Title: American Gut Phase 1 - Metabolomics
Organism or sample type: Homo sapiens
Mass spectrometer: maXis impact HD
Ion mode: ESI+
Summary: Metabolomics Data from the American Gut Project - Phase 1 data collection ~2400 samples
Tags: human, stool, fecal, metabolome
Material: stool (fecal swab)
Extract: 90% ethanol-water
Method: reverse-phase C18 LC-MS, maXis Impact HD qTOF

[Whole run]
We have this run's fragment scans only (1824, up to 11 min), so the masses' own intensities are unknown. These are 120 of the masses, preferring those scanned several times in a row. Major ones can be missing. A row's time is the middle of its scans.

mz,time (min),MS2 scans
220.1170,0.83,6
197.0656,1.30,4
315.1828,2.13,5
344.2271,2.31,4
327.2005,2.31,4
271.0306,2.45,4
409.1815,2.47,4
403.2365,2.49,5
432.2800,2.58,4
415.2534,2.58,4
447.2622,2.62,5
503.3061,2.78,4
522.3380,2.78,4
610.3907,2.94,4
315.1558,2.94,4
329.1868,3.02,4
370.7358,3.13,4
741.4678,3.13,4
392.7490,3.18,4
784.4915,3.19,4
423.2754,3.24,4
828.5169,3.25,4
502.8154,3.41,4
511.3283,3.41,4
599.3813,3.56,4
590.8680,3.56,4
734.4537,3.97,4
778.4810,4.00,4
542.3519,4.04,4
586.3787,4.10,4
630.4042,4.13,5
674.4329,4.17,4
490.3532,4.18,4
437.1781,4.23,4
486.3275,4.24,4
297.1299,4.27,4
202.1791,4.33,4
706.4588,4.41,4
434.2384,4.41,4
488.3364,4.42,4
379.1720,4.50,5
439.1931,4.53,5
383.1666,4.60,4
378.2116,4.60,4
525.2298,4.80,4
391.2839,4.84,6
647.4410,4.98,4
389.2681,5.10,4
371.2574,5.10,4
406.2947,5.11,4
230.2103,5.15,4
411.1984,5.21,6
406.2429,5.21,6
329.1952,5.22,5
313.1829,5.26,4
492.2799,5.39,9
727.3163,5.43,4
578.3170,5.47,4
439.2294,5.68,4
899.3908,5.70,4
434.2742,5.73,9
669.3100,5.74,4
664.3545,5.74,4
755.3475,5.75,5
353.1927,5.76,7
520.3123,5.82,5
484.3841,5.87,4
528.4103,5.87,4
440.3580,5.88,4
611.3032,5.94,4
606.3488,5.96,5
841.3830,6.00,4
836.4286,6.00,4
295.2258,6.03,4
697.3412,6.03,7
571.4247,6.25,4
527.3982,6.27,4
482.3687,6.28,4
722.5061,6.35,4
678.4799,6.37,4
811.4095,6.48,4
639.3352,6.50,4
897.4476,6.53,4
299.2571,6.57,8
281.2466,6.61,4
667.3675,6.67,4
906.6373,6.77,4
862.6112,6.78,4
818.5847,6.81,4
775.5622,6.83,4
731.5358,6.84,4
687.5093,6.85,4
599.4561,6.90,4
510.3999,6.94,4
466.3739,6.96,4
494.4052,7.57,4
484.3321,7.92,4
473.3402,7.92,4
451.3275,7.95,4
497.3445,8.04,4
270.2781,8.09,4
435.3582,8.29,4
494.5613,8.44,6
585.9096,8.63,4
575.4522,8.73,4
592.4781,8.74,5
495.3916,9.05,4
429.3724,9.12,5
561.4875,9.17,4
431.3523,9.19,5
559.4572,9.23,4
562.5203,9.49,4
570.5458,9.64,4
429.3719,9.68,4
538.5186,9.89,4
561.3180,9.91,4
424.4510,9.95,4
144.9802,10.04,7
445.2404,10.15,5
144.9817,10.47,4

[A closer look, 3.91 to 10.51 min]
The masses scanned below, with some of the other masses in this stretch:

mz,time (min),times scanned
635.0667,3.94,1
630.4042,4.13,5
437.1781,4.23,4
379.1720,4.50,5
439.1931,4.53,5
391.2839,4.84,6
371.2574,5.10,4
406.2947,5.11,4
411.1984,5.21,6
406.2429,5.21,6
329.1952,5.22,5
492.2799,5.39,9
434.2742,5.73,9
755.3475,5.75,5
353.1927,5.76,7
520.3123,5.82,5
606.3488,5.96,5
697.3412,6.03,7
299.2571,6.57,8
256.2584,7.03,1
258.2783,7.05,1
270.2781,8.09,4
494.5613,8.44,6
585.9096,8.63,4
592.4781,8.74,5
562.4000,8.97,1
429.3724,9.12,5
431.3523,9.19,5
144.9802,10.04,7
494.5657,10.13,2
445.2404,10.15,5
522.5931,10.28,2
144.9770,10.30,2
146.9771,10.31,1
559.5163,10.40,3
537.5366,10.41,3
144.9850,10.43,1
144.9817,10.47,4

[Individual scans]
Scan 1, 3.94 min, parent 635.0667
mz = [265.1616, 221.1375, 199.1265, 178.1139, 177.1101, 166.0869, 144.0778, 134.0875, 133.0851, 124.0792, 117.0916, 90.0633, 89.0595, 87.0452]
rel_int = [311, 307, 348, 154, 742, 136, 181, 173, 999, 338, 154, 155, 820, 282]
By mass alone: 166.0869 C9H12NO2+, 117.0916 C6H13O2+, 89.0595 C4H9O2+. Possible markers: 89.0595 (polyethylene glycol unit).

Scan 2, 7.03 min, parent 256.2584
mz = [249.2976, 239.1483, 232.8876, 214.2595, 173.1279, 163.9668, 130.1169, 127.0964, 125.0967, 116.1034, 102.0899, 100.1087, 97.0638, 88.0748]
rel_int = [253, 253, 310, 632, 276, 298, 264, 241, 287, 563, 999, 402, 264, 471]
Unassigned.

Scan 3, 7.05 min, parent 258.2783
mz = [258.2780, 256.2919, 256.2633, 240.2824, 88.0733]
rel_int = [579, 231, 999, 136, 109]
Ion formula probably C16H36NO+.

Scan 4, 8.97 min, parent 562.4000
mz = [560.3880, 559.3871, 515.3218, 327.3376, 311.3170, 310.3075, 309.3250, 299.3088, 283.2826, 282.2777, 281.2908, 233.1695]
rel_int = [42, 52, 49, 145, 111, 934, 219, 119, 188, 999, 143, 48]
Ion formula probably C33H57NO4P+.

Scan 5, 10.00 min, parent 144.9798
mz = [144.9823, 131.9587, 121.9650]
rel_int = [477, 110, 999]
Likely inorganic or metal-containing ion. A better scan would help confirm this.

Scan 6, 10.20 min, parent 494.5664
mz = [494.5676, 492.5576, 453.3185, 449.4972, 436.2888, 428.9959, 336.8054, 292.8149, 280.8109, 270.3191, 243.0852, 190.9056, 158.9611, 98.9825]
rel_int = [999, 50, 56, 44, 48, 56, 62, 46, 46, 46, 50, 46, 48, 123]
Ion formula probably C34H72N+. A better scan would help confirm this.

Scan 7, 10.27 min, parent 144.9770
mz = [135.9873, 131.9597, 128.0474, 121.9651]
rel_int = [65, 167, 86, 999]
Likely inorganic or metal-containing ion. A better scan would help confirm this.

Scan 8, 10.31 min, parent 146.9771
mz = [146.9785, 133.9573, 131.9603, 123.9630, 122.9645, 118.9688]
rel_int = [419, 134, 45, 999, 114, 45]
Likely inorganic or metal-containing ion.

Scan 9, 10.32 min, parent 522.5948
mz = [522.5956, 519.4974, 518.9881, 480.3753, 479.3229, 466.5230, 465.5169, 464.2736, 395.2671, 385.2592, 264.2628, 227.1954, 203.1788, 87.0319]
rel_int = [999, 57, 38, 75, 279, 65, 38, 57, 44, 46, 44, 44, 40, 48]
Ion formula probably C36H76N+. A better scan would help confirm this.

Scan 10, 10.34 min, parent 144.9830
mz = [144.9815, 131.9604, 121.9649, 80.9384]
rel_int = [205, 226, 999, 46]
Likely inorganic or metal-containing ion.

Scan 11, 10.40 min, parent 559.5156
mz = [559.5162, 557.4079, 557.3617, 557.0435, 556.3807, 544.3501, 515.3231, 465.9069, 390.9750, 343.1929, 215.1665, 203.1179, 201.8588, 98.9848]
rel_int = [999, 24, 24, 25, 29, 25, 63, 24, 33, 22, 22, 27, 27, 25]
Composition C34H68N2NaO2+; not identified further. This ion alone may not settle the call.

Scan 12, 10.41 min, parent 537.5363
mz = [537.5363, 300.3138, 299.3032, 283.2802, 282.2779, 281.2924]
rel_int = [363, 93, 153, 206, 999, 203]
[M+H]+ of C34H68N2O2; a weak lead is N-[2-(hexadecanoylamino)ethyl]hexadecanamide, CCCCCCCCCCCCCCCC(=O)NCCNC(=O)CCCCCCCCCCCCCCC or something close to it. Likely class: Fatty Acyls. A better scan would help confirm this.
Peaks:
282.2779 C18H36NO+
537.5363 C34H69N2O2+ (precursor)

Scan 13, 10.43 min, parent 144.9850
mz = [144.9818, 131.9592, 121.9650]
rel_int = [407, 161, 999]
Ion formula probably C5H2N2NaS+. Much of the strong signal is not assigned to this ion.

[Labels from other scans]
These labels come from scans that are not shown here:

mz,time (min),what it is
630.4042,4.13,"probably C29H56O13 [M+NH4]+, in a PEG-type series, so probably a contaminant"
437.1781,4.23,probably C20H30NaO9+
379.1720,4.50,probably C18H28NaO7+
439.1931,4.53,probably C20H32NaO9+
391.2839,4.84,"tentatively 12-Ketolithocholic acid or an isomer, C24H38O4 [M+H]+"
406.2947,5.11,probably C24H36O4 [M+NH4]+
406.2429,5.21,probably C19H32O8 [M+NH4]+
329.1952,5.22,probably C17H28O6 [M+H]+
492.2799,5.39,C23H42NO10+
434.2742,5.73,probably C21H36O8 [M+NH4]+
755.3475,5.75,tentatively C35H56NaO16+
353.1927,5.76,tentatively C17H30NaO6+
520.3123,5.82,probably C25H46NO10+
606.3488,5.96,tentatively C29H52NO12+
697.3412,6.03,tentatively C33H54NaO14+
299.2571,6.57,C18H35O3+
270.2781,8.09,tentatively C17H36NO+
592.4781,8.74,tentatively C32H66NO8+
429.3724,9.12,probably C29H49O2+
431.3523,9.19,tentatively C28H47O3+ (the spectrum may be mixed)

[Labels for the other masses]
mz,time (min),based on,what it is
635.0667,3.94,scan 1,unknown
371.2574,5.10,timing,probably [M+H-H2O]+ of the molecule that gives 406.2947 (C24H36O4)
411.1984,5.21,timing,probably [M+Na]+ of the molecule that gives 406.2429 (C19H32O8)
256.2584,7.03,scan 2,unknown
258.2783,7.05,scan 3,tentatively C16H36NO+
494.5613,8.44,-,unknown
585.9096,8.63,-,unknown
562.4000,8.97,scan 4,tentatively C33H57NO4P+
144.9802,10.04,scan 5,probably an inorganic or metal-containing ion
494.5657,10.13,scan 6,tentatively C34H72N+
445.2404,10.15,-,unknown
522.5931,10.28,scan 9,tentatively C36H76N+
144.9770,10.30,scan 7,probably an inorganic or metal-containing ion
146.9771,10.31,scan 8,probably an inorganic or metal-containing ion
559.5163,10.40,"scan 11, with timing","probably [M+Na]+ of the molecule that gives 537.5366 (tentatively N-[2-(hexadecanoylamino)ethyl]hexadecanamide or an isomer), usually a lab contaminant"
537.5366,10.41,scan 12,"tentatively N-[2-(hexadecanoylamino)ethyl]hexadecanamide or an isomer, C34H68N2O2 [M+H]+, usually a lab contaminant"
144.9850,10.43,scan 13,tentatively C5H2N2NaS+ (the spectrum may be mixed)
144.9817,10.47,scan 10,probably an inorganic or metal-containing ion

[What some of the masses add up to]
- At 5.11 min, 2 masses probably come from one molecule, C24H36O4: 406.2947 [M+NH4]+ and 371.2574 [M+H-H2O]+.
- At 5.21 min, 2 masses probably come from one molecule, C19H32O8: 406.2429 [M+NH4]+ and 411.1984 [M+Na]+.
- At 10.41 min, 2 masses probably come from one molecule, tentatively N-[2-(hexadecanoylamino)ethyl]hexadecanamide or an isomer (C34H68N2O2), usually a lab contaminant: 537.5366 [M+H]+ and 559.5163 [M+Na]+.